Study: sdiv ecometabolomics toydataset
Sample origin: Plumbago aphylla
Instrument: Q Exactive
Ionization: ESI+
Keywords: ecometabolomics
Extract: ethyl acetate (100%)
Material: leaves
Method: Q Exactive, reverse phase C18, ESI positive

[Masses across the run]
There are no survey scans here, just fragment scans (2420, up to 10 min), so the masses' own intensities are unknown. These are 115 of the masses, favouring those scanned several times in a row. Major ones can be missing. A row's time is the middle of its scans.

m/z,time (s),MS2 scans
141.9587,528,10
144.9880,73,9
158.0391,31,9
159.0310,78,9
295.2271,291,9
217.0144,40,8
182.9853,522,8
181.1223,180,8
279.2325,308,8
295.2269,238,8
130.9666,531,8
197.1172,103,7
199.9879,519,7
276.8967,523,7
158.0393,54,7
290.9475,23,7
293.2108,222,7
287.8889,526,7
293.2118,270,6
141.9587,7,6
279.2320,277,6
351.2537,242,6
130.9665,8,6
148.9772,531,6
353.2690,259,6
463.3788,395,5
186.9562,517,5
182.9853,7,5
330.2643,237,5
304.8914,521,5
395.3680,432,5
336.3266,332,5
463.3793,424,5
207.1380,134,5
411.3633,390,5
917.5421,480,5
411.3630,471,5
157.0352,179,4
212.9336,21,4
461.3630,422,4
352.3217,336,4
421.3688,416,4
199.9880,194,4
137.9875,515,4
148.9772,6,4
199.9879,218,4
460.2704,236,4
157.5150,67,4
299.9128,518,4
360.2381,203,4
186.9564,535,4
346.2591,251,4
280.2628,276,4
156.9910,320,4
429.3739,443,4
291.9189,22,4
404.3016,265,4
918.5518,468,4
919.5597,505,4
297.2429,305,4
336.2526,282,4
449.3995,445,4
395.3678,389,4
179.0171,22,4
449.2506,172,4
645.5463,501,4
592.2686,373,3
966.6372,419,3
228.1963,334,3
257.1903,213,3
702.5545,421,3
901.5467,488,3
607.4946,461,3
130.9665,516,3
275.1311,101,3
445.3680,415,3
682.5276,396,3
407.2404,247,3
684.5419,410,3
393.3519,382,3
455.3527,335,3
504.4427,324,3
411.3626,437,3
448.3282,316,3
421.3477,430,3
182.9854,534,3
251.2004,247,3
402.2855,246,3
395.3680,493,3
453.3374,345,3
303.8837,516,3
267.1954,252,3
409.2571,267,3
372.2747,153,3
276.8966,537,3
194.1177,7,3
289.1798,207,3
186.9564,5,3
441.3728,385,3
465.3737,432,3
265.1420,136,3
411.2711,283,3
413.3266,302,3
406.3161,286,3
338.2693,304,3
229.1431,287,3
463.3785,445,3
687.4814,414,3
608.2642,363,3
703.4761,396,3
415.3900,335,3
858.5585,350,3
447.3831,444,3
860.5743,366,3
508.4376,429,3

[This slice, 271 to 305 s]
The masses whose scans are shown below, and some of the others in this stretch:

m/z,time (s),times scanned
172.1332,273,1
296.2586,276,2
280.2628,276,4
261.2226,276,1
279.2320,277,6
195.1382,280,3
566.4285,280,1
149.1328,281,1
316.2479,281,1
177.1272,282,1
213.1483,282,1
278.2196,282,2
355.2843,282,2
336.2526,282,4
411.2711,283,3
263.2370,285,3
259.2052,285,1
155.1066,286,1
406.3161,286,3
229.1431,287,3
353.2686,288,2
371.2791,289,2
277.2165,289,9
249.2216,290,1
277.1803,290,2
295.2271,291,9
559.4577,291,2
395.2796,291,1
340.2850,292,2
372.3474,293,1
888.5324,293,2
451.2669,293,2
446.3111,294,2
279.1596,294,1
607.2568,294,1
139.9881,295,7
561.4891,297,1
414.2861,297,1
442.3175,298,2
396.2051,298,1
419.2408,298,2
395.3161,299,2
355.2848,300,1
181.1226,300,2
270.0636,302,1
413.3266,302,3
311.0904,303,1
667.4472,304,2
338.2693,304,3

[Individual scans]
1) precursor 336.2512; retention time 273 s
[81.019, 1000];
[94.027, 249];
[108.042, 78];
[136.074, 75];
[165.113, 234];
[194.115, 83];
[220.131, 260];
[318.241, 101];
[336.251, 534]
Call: Likely formula C18H35NO3 ([M+Na]+, ion C18H35NNaO3+).
Peak assignments:
  94.027 = C3H5NNaO+
  108.042 = C4H7NNaO+
  136.074 = C6H11NNaO+
  194.115 = C9H17NNaO2+
  220.131 = C11H19NNaO2+
  318.241 = C18H33NNaO2+
  336.251 = C18H35NNaO3+ precursor

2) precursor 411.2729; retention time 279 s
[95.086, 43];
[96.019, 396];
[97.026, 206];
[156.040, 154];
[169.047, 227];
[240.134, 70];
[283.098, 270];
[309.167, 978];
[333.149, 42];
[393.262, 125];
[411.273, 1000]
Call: Likely formula C21H40O6 ([M+Na]+, ion C21H40NaO6+). This scan alone may not settle the call.
Peak assignments:
  95.086 = C7H11+
  97.026 = C3H6NaO2+
  169.047 = C6H10NaO4+
  309.167 = C15H26NaO5+
  393.262 = C21H38NaO5+
  411.273 = C21H40NaO6+ precursor

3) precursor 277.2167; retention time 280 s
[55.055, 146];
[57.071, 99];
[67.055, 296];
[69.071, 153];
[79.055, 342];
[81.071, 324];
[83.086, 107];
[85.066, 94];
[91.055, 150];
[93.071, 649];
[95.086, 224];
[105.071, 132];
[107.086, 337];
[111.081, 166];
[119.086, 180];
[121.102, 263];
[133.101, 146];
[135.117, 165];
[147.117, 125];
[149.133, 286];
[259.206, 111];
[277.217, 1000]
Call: Ion formula C18H29O2+; adduct and structure open. This scan alone may not settle the call.
Peak assignments:
  55.055 = C4H7+
  57.071 = C4H9+
  67.055 = C5H7+
  69.071 = C5H9+
  79.055 = C6H7+
  81.071 = C6H9+
  83.086 = C6H11+
  85.066 = C5H9O+
  91.055 = C7H7+
  93.071 = C7H9+
  95.086 = C7H11+
  105.071 = C8H9+
  107.086 = C8H11+
  111.081 = C7H11O+
  119.086 = C9H11+
  121.102 = C9H13+
  135.117 = C10H15+
  147.117 = C11H15+
  149.133 = C11H17+
  259.206 = C18H27O+
  277.217 = C18H29O2+ precursor

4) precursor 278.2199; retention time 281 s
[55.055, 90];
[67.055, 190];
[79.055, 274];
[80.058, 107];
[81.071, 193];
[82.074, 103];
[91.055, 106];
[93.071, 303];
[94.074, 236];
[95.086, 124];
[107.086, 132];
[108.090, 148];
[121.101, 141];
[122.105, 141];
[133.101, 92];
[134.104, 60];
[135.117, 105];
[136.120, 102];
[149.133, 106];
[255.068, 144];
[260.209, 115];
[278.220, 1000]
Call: Ion formula C18H29O2+; adduct and structure open. What was isolated is the M+1 isotope of that ion.

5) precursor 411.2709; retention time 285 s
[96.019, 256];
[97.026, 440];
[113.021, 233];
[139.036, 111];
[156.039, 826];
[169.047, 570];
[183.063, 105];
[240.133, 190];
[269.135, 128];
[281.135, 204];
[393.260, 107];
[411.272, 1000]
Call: Likely formula C21H40O6 ([M+Na]+, ion C21H40NaO6+).
Peak assignments:
  97.026 = C3H6NaO2+
  113.021 = C3H6NaO3+
  139.036 = C5H8NaO3+
  169.047 = C6H10NaO4+
  183.063 = C7H12NaO4+
  269.135 = C12H22NaO5+
  281.135 = C13H22NaO5+
  393.260 = C21H38NaO5+
  411.272 = C21H40NaO6+ precursor

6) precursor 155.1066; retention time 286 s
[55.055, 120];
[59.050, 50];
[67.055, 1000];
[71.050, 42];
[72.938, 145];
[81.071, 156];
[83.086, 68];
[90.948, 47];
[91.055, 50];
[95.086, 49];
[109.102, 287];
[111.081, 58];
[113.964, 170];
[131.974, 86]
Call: Likely formula C9H14O2 ([M+H]+, ion C9H15O2+).
Peak assignments:
  55.055 = C4H7+
  59.050 = C3H7O+
  67.055 = C5H7+
  71.050 = C4H7O+
  81.071 = C6H9+
  83.086 = C6H11+
  91.055 = C7H7+
  95.086 = C7H11+
  109.102 = C8H13+
  111.081 = C7H11O+

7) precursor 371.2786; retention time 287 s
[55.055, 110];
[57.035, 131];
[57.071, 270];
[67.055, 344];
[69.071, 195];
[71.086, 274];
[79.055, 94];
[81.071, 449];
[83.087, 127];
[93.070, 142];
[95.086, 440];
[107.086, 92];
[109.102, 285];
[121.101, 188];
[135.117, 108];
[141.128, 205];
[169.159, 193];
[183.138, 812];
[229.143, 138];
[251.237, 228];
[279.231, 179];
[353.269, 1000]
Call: A weak lead: MG 18:2;O, C21H38O5, [M+H]+.
Peak assignments:
  55.055 = C4H7+
  57.035 = C3H5O+
  57.071 = C4H9+
  67.055 = C5H7+
  69.071 = C5H9+
  71.086 = C5H11+
  79.055 = C6H7+
  81.071 = C6H9+
  83.087 = C6H11+
  93.070 = C7H9+
  95.086 = C7H11+
  107.086 = C8H11+
  109.102 = C8H13+
  121.101 = C9H13+
  135.117 = C10H15+
  141.128 = C9H17O+
  169.159 = C11H21O+
  183.138 = C11H19O2+
  229.143 = C12H21O4+
  251.237 = C17H31O+
  279.231 = C18H31O2+
  353.269 = C21H37O4+

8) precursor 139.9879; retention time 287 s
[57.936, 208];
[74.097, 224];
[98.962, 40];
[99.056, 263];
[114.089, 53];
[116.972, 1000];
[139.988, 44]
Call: Likely inorganic or metal-containing ion. This scan alone may not settle the call.

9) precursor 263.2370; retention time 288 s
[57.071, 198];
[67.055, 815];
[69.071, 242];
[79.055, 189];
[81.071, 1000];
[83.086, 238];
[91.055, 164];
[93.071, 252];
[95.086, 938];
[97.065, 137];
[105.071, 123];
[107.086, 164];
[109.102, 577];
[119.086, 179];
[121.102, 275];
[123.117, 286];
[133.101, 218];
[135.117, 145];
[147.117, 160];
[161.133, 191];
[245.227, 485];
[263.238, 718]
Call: Ion formula C18H31O+; adduct and structure open. Class: Fatty Acyls.
Peak assignments:
  57.071 = C4H9+
  67.055 = C5H7+
  69.071 = C5H9+
  79.055 = C6H7+
  81.071 = C6H9+
  83.086 = C6H11+
  91.055 = C7H7+
  93.071 = C7H9+
  95.086 = C7H11+
  97.065 = C6H9O+
  105.071 = C8H9+
  107.086 = C8H11+
  109.102 = C8H13+
  119.086 = C9H11+
  121.102 = C9H13+
  123.117 = C9H15+
  135.117 = C10H15+
  147.117 = C11H15+
  161.133 = C12H17+
  245.227 = C18H29+
  263.238 = C18H31O+ precursor

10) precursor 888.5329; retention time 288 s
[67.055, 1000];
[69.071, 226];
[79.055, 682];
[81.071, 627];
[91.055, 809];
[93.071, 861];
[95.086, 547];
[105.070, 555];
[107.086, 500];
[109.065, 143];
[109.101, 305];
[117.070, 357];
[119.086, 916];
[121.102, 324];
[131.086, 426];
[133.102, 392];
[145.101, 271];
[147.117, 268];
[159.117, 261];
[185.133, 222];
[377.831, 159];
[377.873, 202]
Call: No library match. No confident formula. By mass alone: 147.117 C11H15+, 131.086 C10H11+, 121.102 C9H13+, 119.086 C9H11+, 117.070 C9H9+, 109.101 C8H13+, 107.086 C8H11+, 105.070 C8H9+, 95.086 C7H11+, 93.071 C7H9+, 91.055 C7H7+, 81.071 C6H9+, 79.055 C6H7+, 69.071 C5H9+, 67.055 C5H7+. Possible markers: 91.055 (benzyl or tropylium).

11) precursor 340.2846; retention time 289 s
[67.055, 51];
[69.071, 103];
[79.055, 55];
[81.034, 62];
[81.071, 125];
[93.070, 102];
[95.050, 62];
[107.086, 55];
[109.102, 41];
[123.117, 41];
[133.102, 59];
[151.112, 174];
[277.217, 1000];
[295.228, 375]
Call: Ion formula C20H38NO3+; adduct and structure open.
Peak assignments:
  67.055 = C5H7+
  69.071 = C5H9+
  79.055 = C6H7+
  81.034 = C5H5O+
  81.071 = C6H9+
  93.070 = C7H9+
  95.050 = C6H7O+
  107.086 = C8H11+
  109.102 = C8H13+
  123.117 = C9H15+
  151.112 = C10H15O+
  277.217 = C18H29O2+
  295.228 = C18H31O3+
Candidates for C20H34O3 [M+NH4]+, with the chance of each:
  11-(5-pentylfuran-2-yl)undecanoic acid, CCCCCc1ccc(CCCCCCCCCCC(=O)O)o1 (0.38)
  CCCc1oc(CCCCCCCCCCC(=O)O)c(C)c1C (0.05)
  ethyl 9-(5-pentylfuran-2-yl)nonanoate, CCCCCc1ccc(CCCCCCCCC(=O)OCC)o1 (0.04)
  something else (0.53)

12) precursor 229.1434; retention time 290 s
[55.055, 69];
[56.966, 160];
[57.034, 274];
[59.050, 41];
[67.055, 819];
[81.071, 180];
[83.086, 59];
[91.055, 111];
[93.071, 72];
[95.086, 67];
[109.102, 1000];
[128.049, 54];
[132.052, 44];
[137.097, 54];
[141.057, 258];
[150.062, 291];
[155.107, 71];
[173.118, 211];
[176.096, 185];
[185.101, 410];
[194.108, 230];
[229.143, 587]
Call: Tentative composition C12H21O4+.
Peak assignments:
  55.055 = C4H7+
  57.034 = C3H5O+
  59.050 = C3H7O+
  67.055 = C5H7+
  81.071 = C6H9+
  83.086 = C6H11+
  91.055 = C7H7+
  93.071 = C7H9+
  95.086 = C7H11+
  109.102 = C8H13+
  137.097 = C9H13O+
  155.107 = C9H15O2+
  173.118 = C9H17O3+
  229.143 = C12H21O4+ precursor

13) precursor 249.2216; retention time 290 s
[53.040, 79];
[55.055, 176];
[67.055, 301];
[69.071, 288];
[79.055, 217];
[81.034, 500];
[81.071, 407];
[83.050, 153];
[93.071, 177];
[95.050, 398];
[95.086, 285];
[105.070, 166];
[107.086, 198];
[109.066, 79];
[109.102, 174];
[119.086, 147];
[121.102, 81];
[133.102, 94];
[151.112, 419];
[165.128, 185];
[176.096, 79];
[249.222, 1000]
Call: Ion formula C17H29O+; adduct and structure open.
Peak assignments:
  53.040 = C4H5+
  55.055 = C4H7+
  67.055 = C5H7+
  69.071 = C5H9+
  79.055 = C6H7+
  81.034 = C5H5O+
  81.071 = C6H9+
  83.050 = C5H7O+
  93.071 = C7H9+
  95.050 = C6H7O+
  95.086 = C7H11+
  105.070 = C8H9+
  107.086 = C8H11+
  109.066 = C7H9O+
  109.102 = C8H13+
  119.086 = C9H11+
  121.102 = C9H13+
  151.112 = C10H15O+
  165.128 = C11H17O+
  249.222 = C17H29O+ precursor

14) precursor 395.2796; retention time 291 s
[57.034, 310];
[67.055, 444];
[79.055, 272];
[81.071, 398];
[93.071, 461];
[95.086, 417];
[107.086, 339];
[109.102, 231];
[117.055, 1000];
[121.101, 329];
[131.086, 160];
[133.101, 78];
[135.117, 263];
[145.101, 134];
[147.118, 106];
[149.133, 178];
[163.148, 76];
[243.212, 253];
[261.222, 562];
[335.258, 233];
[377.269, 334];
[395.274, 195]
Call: Ion formula C23H39O5+; adduct and structure open.
Peak assignments:
  57.034 = C3H5O+
  67.055 = C5H7+
  79.055 = C6H7+
  81.071 = C6H9+
  93.071 = C7H9+
  95.086 = C7H11+
  107.086 = C8H11+
  109.102 = C8H13+
  117.055 = C5H9O3+
  121.101 = C9H13+
  131.086 = C10H11+
  135.117 = C10H15+
  145.101 = C11H13+
  147.118 = C11H15+
  149.133 = C11H17+
  163.148 = C12H19+
  243.212 = C18H27+
  261.222 = C18H29O+
  335.258 = C21H35O3+
  377.269 = C23H37O4+

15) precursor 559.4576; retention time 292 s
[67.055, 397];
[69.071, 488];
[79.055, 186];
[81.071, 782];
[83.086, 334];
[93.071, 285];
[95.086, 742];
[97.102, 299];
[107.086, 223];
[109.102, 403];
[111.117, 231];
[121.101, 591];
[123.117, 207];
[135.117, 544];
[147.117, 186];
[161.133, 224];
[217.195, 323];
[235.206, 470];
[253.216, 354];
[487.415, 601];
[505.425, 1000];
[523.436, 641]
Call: Likely formula C32H62O7 ([M+H]+, ion C32H63O7+). Class: Fatty Acyls.
Peak assignments:
  67.055 = C5H7+
  69.071 = C5H9+
  79.055 = C6H7+
  81.071 = C6H9+
  83.086 = C6H11+
  93.071 = C7H9+
  95.086 = C7H11+
  97.102 = C7H13+
  107.086 = C8H11+
  109.102 = C8H13+
  111.117 = C8H15+
  121.101 = C9H13+
  123.117 = C9H15+
  135.117 = C10H15+
  147.117 = C11H15+
  161.133 = C12H17+
  217.195 = C16H25+
  235.206 = C16H27O+
  253.216 = C16H29O2+
  487.415 = C32H55O3+
  505.425 = C32H57O4+
  523.436 = C32H59O5+
Candidates for C32H62O7 [M+H]+, with the chance of each:
  O=C(O)CCCCCCCCC(O)CCCCCCOC(=O)CCCCCCCCC(O)CCCCCCO (0.10)
  O=C(O)CCCCCCCCC(CCCCCCO)OC(=O)CCCCCCCCC(O)CCCCCCO (0.06)
  something else (0.84)

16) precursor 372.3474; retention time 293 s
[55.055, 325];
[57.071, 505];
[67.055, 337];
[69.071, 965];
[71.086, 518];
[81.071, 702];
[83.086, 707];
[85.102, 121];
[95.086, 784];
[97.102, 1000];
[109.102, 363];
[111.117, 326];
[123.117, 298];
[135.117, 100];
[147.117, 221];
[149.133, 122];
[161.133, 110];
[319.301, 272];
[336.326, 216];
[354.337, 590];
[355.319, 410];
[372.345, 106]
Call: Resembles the [M+H]+ spectrum of FA 22:1 amide (m/z 338.3417); the precursor differs by +H2O2. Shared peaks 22, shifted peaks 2. Likely C22H45NO3, observed as [M+H]+. The formula is firmer than the structure.
Peak assignments:
  55.055 = C4H7+
  57.071 = C4H9+
  67.055 = C5H7+
  69.071 = C5H9+
  71.086 = C5H11+
  81.071 = C6H9+
  83.086 = C6H11+
  85.102 = C6H13+
  95.086 = C7H11+
  97.102 = C7H13+
  109.102 = C8H13+
  111.117 = C8H15+
  123.117 = C9H15+
  135.117 = C10H15+
  149.133 = C11H17+
  372.345 = C22H46NO3+ precursor

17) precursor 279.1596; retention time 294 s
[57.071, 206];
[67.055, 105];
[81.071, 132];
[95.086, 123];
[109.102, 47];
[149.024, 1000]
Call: Tentatively Dibutyl phthalate, CCCCOC(=O)c1ccccc1C(=O)OCCCC or a related isomer (C16H22O4, [M+H]+).
Peak assignments:
  57.071 = C4H9+
  67.055 = C5H7+
  81.071 = C6H9+
  95.086 = C7H11+
  109.102 = C8H13+
  149.024 = C8H5O3+

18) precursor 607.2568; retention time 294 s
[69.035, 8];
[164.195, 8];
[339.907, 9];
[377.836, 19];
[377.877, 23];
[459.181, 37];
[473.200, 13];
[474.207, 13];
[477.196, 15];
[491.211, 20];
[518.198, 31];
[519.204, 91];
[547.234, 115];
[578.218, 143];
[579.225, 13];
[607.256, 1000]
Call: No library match. Tentative formulas, best first: C34H39O10+ 0.09. By mass alone: 69.035 C4H5O+.

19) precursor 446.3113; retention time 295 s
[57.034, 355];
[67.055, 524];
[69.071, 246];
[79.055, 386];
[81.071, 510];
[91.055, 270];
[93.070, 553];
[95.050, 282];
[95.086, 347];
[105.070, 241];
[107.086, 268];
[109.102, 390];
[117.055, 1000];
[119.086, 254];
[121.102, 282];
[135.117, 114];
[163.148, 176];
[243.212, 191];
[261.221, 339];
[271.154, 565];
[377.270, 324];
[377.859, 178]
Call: Likely formula C23H40O7 ([M+NH4]+, ion C23H44NO7+).
Peak assignments:
  57.034 = C3H5O+
  67.055 = C5H7+
  69.071 = C5H9+
  79.055 = C6H7+
  81.071 = C6H9+
  91.055 = C7H7+
  93.070 = C7H9+
  95.050 = C6H7O+
  95.086 = C7H11+
  105.070 = C8H9+
  107.086 = C8H11+
  109.102 = C8H13+
  117.055 = C5H9O3+
  119.086 = C9H11+
  121.102 = C9H13+
  135.117 = C10H15+
  163.148 = C12H19+
  243.212 = C18H27+
  271.154 = C14H23O5+

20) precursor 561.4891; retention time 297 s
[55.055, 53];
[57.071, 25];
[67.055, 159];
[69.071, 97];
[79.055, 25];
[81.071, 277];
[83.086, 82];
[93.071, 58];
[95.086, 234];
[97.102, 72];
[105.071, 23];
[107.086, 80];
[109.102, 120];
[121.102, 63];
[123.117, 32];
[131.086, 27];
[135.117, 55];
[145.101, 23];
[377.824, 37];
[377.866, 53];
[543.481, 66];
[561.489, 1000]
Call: Ion formula C36H65O4+; adduct and structure open.
Peak assignments:
  55.055 = C4H7+
  57.071 = C4H9+
  67.055 = C5H7+
  69.071 = C5H9+
  79.055 = C6H7+
  81.071 = C6H9+
  83.086 = C6H11+
  93.071 = C7H9+
  95.086 = C7H11+
  97.102 = C7H13+
  105.071 = C8H9+
  107.086 = C8H11+
  109.102 = C8H13+
  121.102 = C9H13+
  123.117 = C9H15+
  131.086 = C10H11+
  135.117 = C10H15+
  145.101 = C11H13+
  543.481 = C36H63O3+
  561.489 = C36H65O4+ precursor
Candidates for C36H66O5 [M+H-H2O]+, with the chance of each:
  CCCCCCC(O)CC=CCCCCCCCC(=O)OC(=O)CCCCCCCC=CCC(O)CCCCCC (0.04)
  CCCCCC=CCC(CCCCCCCCC(=O)O)OC(CC=CCCCCC)CCCCCCCCC(=O)O (0.04)
  CCCCCCC(CC=CCCCCCCCC(=O)O)OC(CC=CCCCCCCCC(=O)O)CCCCCC (0.04)
  CCCCCCC(O)CC=CCCCCCCCC(=O)OC(CC=CCCCCCCCC(=O)O)CCCCCC (0.03)
  something else (0.85)

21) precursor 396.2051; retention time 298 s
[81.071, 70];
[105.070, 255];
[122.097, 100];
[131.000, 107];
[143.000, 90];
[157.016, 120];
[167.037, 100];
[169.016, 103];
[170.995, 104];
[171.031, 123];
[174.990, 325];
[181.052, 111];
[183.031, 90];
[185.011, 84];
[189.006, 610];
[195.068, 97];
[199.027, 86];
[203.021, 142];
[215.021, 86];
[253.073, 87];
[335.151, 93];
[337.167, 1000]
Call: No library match. No confident formula. By mass alone: 122.097 C8H12N+, 105.070 C8H9+, 81.071 C6H9+.

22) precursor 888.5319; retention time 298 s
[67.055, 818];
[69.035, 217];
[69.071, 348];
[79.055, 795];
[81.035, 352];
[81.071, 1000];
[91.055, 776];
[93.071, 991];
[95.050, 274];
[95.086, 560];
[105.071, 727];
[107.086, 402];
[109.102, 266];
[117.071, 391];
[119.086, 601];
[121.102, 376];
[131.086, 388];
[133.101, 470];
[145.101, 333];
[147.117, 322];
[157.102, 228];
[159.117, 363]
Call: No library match. No confident formula. By mass alone: 159.117 C12H15+, 157.102 C12H13+, 147.117 C11H15+, 145.101 C11H13+, 131.086 C10H11+, 121.102 C9H13+, 119.086 C9H11+, 117.071 C9H9+, 109.102 C8H13+, 107.086 C8H11+, 105.071 C8H9+, 95.086 C7H11+, 93.071 C7H9+, 91.055 C7H7+, 81.071 C6H9+, 81.035 C5H5O+, 79.055 C6H7+, 69.071 C5H9+, 69.035 C4H5O+, 67.055 C5H7+. Possible markers: 91.055 (benzyl or tropylium).

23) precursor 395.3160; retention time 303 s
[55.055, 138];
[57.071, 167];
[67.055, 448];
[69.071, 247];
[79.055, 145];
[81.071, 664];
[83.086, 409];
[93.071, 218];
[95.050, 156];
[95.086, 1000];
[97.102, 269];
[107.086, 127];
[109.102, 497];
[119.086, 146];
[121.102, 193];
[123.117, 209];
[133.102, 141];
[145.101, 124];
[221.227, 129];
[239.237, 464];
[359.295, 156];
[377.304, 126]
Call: Ion formula C24H43O4+; adduct and structure open.
Peak assignments:
  55.055 = C4H7+
  57.071 = C4H9+
  67.055 = C5H7+
  69.071 = C5H9+
  79.055 = C6H7+
  81.071 = C6H9+
  83.086 = C6H11+
  93.071 = C7H9+
  95.050 = C6H7O+
  95.086 = C7H11+
  97.102 = C7H13+
  107.086 = C8H11+
  109.102 = C8H13+
  119.086 = C9H11+
  121.102 = C9H13+
  123.117 = C9H15+
  145.101 = C11H13+
  221.227 = C16H29+
  239.237 = C16H31O+
  359.295 = C24H39O2+
  377.304 = C24H41O3+

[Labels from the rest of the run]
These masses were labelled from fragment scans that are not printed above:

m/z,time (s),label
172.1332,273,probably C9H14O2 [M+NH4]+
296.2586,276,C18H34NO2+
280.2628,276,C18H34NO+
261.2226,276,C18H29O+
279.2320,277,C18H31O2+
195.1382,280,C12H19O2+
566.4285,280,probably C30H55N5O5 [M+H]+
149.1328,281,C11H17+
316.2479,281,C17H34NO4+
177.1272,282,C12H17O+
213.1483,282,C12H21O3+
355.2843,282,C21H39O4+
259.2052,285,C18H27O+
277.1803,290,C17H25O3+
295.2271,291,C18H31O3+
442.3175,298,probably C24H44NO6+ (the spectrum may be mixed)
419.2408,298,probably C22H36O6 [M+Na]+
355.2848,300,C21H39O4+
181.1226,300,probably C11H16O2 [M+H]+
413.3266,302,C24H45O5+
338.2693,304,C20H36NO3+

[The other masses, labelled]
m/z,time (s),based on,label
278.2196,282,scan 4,perhaps an isotope peak of C18H29O2+
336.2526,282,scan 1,probably C18H35NO3 [M+Na]+
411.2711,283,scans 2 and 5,probably C21H40O6 [M+Na]+
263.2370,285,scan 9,C18H31O+
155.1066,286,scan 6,probably C9H14O2 [M+H]+
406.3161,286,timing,probably [M+NH4]+ of the molecule that gives 411.2711 (C21H40O6)
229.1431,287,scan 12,tentatively C12H21O4+
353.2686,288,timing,probably [M+H-H2O]+ of the molecule that gives 371.2791 (tentatively MG 18:2;O)
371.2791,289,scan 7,"tentatively MG 18:2;O, C21H38O5 [M+H]+"
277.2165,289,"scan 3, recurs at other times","probably C18H29O2+ (perhaps background, or a peak's tail)"
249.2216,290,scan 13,C17H29O+
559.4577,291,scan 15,probably C32H62O7 [M+H]+
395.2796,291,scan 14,C23H39O5+
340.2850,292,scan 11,C20H38NO3+
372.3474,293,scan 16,probably C22H45NO3 [M+H]+
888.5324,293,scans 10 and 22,unlabelled
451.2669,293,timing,probably [M+Na]+ of the molecule that gives 446.3111 (C23H40O7)
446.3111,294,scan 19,probably C23H40O7 [M+NH4]+
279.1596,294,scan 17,"tentatively Dibutyl phthalate or an isomer, C16H22O4 [M+H]+, usually a lab contaminant"
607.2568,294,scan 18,unlabelled
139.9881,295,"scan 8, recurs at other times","probably an inorganic or metal-containing ion (perhaps background, or a peak's tail)"
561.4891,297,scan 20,C36H65O4+
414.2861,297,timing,probably [M+NH4]+ of the molecule that gives 419.2408 (C22H36O6)
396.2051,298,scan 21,unlabelled
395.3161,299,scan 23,C24H43O4+
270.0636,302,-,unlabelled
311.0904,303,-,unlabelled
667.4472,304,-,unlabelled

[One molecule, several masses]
- At 283 s, 2 masses probably come from one molecule, C21H40O6: 411.2711 [M+Na]+ and 406.3161 [M+NH4]+.
- At 289 s, 2 masses probably come from one molecule, tentatively MG 18:2;O (C21H38O5): 371.2791 [M+H]+ and 353.2686 [M+H-H2O]+.
- At 294 s, 2 masses probably come from one molecule, C23H40O7: 446.3111 [M+NH4]+ and 451.2669 [M+Na]+.
- At 298 s, 2 masses probably come from one molecule, C22H36O6: 419.2408 [M+Na]+ and 414.2861 [M+NH4]+.